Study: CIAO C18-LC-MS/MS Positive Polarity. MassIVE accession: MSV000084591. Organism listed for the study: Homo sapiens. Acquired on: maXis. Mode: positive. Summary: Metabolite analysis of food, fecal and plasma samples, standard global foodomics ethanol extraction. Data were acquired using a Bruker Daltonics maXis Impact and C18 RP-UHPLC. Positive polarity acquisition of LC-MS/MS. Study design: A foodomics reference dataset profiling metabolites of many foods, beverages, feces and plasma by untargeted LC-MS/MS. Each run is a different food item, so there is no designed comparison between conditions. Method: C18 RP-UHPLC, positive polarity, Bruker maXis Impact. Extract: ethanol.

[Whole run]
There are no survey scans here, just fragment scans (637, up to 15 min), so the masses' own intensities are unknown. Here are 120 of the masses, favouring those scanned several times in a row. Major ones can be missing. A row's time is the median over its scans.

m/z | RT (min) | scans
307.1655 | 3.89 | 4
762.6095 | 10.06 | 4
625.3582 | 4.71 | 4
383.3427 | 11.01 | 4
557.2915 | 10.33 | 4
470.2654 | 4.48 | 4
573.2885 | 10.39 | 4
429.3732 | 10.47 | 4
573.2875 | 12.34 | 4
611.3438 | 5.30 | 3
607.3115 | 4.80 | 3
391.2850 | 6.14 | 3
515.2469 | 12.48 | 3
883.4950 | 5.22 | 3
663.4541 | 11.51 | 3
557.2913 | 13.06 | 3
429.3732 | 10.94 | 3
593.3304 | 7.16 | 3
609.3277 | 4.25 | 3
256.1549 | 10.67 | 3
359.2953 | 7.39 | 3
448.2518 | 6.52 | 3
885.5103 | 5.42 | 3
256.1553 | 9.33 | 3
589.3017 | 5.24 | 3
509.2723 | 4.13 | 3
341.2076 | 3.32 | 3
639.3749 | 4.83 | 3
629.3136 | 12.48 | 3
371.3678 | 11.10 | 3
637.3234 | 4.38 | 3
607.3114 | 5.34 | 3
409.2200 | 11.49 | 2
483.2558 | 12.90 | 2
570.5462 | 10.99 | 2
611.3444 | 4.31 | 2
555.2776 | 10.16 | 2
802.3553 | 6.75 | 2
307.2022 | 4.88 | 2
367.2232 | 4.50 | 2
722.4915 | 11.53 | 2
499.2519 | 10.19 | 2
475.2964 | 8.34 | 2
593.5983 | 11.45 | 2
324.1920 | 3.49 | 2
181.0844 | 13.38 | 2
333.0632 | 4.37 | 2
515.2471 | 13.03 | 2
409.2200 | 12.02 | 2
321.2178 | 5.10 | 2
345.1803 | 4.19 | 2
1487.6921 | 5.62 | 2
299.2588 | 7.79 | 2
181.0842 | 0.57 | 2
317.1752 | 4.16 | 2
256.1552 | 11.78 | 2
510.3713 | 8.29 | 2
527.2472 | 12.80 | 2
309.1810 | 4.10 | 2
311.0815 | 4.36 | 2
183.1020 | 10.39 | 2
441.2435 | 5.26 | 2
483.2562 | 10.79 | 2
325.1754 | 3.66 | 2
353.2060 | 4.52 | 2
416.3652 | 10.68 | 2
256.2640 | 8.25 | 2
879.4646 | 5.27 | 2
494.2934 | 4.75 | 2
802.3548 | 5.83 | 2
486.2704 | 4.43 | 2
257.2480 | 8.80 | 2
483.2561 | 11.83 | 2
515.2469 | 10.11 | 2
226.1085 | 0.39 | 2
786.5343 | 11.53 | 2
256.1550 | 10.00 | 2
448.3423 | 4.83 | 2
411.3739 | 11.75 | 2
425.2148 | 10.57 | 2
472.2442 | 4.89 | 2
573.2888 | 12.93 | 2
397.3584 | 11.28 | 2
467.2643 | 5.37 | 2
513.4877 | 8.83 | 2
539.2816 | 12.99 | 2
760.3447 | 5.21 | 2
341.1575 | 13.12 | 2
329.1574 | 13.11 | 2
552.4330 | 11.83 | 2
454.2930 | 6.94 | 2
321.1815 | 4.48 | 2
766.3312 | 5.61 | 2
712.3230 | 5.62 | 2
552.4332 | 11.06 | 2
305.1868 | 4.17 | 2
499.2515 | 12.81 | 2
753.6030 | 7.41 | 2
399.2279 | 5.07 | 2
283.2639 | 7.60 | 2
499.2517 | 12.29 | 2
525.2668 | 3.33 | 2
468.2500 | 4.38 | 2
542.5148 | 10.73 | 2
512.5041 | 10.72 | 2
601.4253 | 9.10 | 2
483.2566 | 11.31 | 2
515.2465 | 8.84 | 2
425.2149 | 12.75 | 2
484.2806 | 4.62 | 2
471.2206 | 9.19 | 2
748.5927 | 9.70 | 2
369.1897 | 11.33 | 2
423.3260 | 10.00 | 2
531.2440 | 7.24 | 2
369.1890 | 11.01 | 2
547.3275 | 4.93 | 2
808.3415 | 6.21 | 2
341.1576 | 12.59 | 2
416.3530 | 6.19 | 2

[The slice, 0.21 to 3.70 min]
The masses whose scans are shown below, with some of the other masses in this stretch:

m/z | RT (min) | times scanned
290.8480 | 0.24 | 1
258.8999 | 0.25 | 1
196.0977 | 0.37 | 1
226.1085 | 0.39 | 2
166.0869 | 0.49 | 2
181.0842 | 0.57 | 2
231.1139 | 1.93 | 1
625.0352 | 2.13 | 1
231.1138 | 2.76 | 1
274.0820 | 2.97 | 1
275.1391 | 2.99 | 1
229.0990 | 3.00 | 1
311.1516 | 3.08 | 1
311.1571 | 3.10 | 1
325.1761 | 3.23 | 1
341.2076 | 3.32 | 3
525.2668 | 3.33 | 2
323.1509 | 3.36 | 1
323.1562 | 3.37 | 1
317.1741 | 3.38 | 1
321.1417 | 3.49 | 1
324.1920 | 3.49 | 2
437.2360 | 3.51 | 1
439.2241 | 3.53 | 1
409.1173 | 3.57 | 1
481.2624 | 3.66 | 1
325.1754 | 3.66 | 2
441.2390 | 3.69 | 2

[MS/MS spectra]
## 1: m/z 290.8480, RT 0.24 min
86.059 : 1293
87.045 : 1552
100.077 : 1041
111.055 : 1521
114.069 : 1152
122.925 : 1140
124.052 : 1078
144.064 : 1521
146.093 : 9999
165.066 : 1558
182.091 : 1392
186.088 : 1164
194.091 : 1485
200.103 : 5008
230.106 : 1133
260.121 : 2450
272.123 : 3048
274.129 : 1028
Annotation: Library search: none. Formula: undetermined. Small ions: 87.045 C4H7O2+, 86.059 C4H8NO+.

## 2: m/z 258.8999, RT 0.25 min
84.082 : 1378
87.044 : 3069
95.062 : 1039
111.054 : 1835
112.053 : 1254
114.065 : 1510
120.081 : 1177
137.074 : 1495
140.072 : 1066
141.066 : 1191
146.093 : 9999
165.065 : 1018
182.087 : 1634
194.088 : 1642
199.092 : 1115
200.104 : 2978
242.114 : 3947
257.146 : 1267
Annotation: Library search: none. Formula: undetermined.

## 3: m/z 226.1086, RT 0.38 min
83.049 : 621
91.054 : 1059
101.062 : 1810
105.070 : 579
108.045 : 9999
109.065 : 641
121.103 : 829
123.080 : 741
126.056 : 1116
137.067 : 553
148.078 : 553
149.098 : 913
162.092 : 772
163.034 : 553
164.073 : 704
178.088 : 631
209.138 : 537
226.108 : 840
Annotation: Tentative composition C11H16NO4+. (p = 0.57).
Peak assignments:
  83.049 C5H7O+
  91.054 C7H7+
  105.070 C8H9+
  108.045 C6H6NO+
  109.065 C7H9O+
  121.103 C9H13+
  126.056 C6H8NO2+
  149.098 C10H13O+ loss of CH3NO3
  162.092 C10H12NO+ loss of CH2O2 + H2O
  226.108 precursor

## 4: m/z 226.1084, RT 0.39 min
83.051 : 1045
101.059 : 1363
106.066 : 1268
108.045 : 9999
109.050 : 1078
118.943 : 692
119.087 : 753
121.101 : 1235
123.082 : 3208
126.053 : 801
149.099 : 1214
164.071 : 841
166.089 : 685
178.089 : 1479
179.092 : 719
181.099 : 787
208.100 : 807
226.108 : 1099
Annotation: Tentative composition C11H16NO4+. This spectrum alone may not be enough to confirm it. (p = 0.74).
Peak assignments:
  106.066 C7H8N+
  108.045 C6H6NO+
  119.087 C9H11+
  121.101 C9H13+
  164.071 C9H10NO2+ loss of C2H6O2
  226.108 precursor

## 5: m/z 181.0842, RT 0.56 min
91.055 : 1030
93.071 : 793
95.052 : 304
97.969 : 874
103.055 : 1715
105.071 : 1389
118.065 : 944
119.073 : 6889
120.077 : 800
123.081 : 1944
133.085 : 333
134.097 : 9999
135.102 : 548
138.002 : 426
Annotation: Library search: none. Formula: undetermined. Small ions: 118.065 C8H8N+.

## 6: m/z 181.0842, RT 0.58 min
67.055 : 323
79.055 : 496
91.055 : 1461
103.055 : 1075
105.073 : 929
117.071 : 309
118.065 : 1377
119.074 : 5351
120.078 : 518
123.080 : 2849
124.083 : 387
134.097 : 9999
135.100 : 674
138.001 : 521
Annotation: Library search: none. Formula: undetermined. Small ions: 118.065 C8H8N+.

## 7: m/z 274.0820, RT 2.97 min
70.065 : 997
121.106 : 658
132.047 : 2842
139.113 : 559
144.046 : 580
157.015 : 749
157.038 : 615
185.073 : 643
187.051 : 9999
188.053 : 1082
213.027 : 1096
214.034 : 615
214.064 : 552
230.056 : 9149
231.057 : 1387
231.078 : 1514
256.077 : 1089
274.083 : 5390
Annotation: Ion C13H12N3O4+, likely [M+H]+ of C13H11N3O4; structure open. (p = 0.86).
Peak assignments:
  187.051 C10H7N2O2+ loss of C3H5NO2
  230.056 C11H8N3O3+ loss of C2H4O
  231.078 C12H11N2O3+ loss of HNCO
  274.083 precursor
Ranked candidates for C13H11N3O4 [M+H]+:
  O=c1nc2n(CCO)c3cc(O)ccc3cc-2c(=O)[nH]1 (in silico): 15%
  other: 85%

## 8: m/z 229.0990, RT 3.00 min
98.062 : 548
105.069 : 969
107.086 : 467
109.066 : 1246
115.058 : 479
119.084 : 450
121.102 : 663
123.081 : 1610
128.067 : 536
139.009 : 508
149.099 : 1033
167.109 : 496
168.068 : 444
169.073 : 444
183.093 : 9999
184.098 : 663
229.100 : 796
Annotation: Tentative composition C13H13N2O2+. This spectrum alone may not be enough to confirm it. (p = 0.62).
Peak assignments:
  109.066 C7H9O+
  183.093 C12H11N2+ loss of CH2O2
  229.100 precursor
Ranked candidates for C13H12N2O2 [M+H]+:
  CC1=NC(C(=O)O)Cc2c1[nH]c1ccccc21: 32%
  other: 68%

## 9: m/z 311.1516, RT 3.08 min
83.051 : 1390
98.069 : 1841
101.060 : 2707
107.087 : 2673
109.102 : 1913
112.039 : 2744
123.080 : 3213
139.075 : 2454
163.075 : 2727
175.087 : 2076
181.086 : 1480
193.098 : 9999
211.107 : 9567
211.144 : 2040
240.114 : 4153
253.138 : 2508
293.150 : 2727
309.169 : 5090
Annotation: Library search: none. Formula: undetermined. Small ions: 109.102 C8H13+, 107.087 C8H11+.

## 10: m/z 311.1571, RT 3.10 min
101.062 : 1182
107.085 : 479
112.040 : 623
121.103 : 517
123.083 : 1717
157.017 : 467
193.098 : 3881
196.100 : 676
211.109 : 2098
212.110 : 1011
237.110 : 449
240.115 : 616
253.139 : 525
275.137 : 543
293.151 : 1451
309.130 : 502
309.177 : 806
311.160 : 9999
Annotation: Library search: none. Formula: undetermined. Mass differences fit 2 H2O to 275.137. Small ions: 121.103 C9H13+, 112.040 C5H6NO2+, 107.085 C8H11+.

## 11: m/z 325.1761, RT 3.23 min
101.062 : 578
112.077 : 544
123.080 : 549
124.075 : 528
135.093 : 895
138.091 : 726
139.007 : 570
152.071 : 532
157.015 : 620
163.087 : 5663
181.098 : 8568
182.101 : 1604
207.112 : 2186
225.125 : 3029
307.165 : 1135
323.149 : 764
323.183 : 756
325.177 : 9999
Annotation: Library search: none. Ranked ion formulas (unconfirmed): C16H25N2O5+, score 0.90. Top candidate: [M+H]+ of C16H24N2O5. If C16H25N2O5+: assigned product ions: 307.165 C16H23N2O4+, 225.125 C11H17N2O3+, 207.112 C11H15N2O2+, 181.098 C9H13N2O2+, 163.087 C9H11N2O+, 157.015 C6H5O5+, 152.071 C8H10NO2+, 138.091 C8H12NO+, 135.093 C8H11N2+, 124.075 C7H10NO+, 112.077 C6H10NO+. Mass differences fit H2O to 307.165.

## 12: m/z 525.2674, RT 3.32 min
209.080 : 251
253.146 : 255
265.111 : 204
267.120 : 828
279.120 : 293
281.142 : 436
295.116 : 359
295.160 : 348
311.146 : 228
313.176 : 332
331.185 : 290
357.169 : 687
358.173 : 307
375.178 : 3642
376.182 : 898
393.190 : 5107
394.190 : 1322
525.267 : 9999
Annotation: Tentative composition C25H42NaO10+. (p = 0.51).
Peak assignments:
  253.146 C14H21O4+
  267.120 C12H20NaO5+
  295.116 C13H20NaO6+
  311.146 C14H24NaO6+
  375.178 C19H28NaO6+
  393.190 C19H30NaO7+
  525.267 precursor

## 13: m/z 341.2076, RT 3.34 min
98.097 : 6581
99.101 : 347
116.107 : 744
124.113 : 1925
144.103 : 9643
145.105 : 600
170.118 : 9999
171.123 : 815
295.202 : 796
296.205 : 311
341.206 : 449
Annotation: [M+H]+ of C17H28N2O5: Perindoprilat, CCCC(NC(C)C(=O)N1C(C(=O)O)CC2CCCCC21)C(=O)O, or an isomer much like it. (p = 0.96).
Peak assignments:
  98.097 C6H12N+
  116.107 C6H14NO+
  124.113 C8H14N+
  144.103 C7H14NO2+
  170.118 C9H16NO2+
  295.202 C16H27N2O3+ loss of CH2O2
  341.206 precursor

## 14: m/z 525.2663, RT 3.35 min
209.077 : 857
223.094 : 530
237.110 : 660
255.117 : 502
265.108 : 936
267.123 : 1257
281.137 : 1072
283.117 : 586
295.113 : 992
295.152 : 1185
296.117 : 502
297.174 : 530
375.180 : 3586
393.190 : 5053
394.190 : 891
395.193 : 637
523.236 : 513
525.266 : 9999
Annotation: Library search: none. Ranked ion formulas (unconfirmed): C22H41N2O12+, score 0.11.

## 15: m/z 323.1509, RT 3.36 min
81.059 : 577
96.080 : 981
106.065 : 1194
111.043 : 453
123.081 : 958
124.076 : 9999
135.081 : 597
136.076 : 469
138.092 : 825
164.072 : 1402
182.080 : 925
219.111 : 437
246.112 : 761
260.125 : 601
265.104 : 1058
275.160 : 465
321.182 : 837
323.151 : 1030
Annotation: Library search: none. Ranked ion formulas (unconfirmed): C18H19N4O2+, score 0.28. Small ions: 135.081 C9H11O+, 106.065 C7H8N+.

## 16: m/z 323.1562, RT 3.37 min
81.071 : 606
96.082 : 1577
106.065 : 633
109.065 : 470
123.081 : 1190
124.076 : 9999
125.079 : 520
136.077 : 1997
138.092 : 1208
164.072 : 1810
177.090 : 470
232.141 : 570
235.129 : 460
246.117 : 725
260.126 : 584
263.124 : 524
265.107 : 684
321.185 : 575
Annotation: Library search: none. Ranked ion formulas (unconfirmed): C11H23N4O7+, score 0.10. Small ions: 136.077 C8H10NO+, 96.082 C6H10N+, 81.071 C6H9+. Often a marker: 136.077 (tyrosine immonium); isomers are possible.

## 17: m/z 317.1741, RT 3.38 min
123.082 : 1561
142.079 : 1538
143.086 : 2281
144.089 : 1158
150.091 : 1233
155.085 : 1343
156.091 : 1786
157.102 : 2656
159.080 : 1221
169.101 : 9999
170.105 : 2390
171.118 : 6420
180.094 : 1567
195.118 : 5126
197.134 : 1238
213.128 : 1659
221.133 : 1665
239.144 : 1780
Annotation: Ion formula C19H25O4+; adduct and structure open. (p = 0.99).
Peak assignments:
  142.079 C11H10+•
  143.086 C11H11+
  155.085 C12H11+
  157.102 C12H13+
  159.080 C11H11O+
  169.101 C13H13+
  171.118 C13H15+
  180.094 C14H12+•
  195.118 C15H15+
  197.134 C15H17+
  213.128 C15H17O+
  221.133 C17H17+
  239.144 C17H19O+ loss of C2H6O3
Ranked candidates:
  Cc1ccc2c(c1)C=CC(CO)C2CCC1CC(O)CC(=O)O1 as [M+H]+: 7%
  CC1C=Cc2cc(CO)ccc2C1CCC(O)CC(O)CC(=O)O as [M+H-H2O]+: 4%
  other: 89%

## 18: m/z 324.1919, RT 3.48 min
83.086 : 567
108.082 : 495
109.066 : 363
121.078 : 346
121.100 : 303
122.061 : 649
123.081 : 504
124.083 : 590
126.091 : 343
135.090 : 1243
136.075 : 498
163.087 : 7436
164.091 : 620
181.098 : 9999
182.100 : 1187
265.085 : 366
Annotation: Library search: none. Ranked ion formulas (unconfirmed): C16H26N3O4+, score 0.83. Top candidate: [M+H]+ of C16H25N3O4. If C16H26N3O4+: peaks explained: 181.098 C9H13N2O2+, 163.087 C9H11N2O+, 136.075 C8H10NO+, 122.061 C7H8NO+, 108.082 C7H10N+, 83.086 C6H11+.

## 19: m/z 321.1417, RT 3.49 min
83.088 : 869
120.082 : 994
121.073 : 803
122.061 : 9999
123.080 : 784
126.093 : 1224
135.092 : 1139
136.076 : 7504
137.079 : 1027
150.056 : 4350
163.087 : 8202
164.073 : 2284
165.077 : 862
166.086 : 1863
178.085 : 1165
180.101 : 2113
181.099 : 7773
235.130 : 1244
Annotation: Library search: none. Formula: undetermined. Small ions: 135.092 C8H11N2+, 126.093 C7H12NO+, 122.061 C7H8NO+, 120.082 C8H10N+.

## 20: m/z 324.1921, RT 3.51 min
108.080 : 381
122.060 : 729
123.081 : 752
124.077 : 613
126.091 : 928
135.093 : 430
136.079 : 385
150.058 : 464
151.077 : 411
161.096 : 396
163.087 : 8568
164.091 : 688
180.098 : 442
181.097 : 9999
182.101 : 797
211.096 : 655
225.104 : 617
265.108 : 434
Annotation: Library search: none. Ranked ion formulas (unconfirmed): C16H26N3O4+, score 0.44.

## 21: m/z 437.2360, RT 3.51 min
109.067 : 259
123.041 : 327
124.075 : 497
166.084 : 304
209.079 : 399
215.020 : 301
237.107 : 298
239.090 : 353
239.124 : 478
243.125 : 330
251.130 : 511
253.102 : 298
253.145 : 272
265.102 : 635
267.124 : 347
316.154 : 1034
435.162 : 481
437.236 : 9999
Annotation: Ion formula C18H38NaO10+; adduct and structure open. Another ion of the same compound would help confirm this.

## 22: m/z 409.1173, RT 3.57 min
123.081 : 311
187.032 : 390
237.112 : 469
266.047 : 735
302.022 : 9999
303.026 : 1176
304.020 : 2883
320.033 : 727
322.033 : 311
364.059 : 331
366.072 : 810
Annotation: Tentative composition C19H22ClN2O6+. Much of the strong signal is not assigned to this ion.

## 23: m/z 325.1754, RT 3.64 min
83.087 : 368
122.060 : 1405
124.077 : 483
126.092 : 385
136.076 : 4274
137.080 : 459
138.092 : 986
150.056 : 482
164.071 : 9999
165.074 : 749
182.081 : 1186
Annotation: Tentative composition C16H25N2O5+. This spectrum alone may not be enough to confirm it. (p = 0.72).
Peak assignments:
  122.060 C7H8NO+
  124.077 C7H10NO+
  136.076 C8H10NO+
  138.092 C8H12NO+
  150.056 C8H8NO2+
  164.071 C9H10NO2+
  182.081 C9H12NO3+

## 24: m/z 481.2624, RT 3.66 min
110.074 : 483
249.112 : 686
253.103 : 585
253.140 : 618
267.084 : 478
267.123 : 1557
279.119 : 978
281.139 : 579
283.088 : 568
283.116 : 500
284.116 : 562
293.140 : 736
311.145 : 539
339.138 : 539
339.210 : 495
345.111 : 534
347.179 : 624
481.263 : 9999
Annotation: Tentative composition C20H42NaO11+. Another ion of the same compound would help confirm this.

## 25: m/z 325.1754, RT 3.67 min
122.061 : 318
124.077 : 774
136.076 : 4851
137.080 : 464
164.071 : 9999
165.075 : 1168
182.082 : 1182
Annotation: Tentative composition C16H25N2O5+. This spectrum alone may not be enough to confirm it. (p = 0.72).
Peak assignments:
  124.077 C7H10NO+
  136.076 C8H10NO+
  164.071 C9H10NO2+
  182.082 C9H12NO3+

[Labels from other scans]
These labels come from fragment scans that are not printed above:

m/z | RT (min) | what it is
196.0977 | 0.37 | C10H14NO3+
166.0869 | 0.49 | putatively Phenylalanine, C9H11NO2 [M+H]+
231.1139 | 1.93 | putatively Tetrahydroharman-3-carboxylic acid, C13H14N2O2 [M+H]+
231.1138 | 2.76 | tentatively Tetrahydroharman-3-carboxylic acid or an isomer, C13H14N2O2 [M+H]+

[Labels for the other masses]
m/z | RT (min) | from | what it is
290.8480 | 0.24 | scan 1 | unassigned
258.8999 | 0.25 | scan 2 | unassigned
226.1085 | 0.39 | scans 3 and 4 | tentatively C11H16NO4+
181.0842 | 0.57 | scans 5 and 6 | unassigned
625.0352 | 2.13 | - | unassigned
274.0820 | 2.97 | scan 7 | probably C13H11N3O4 [M+H]+
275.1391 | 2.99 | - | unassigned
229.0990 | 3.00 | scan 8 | tentatively C13H13N2O2+
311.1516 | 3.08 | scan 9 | unassigned
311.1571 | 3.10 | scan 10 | unassigned
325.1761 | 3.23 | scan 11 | unassigned
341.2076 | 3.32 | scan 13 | Perindoprilat or an isomer, C17H28N2O5 [M+H]+
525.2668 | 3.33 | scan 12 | tentatively C25H42NaO10+
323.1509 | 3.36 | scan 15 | unassigned
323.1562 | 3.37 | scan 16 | unassigned
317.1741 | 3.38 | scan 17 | C19H25O4+
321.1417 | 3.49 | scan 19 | unassigned
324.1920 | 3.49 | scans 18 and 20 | unassigned
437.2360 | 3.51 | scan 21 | probably C18H38NaO10+
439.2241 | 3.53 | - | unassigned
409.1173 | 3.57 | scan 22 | tentatively C19H22ClN2O6+ (the spectrum may be mixed)
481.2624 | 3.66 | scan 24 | tentatively C20H42NaO11+
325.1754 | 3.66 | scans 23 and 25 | tentatively C16H25N2O5+
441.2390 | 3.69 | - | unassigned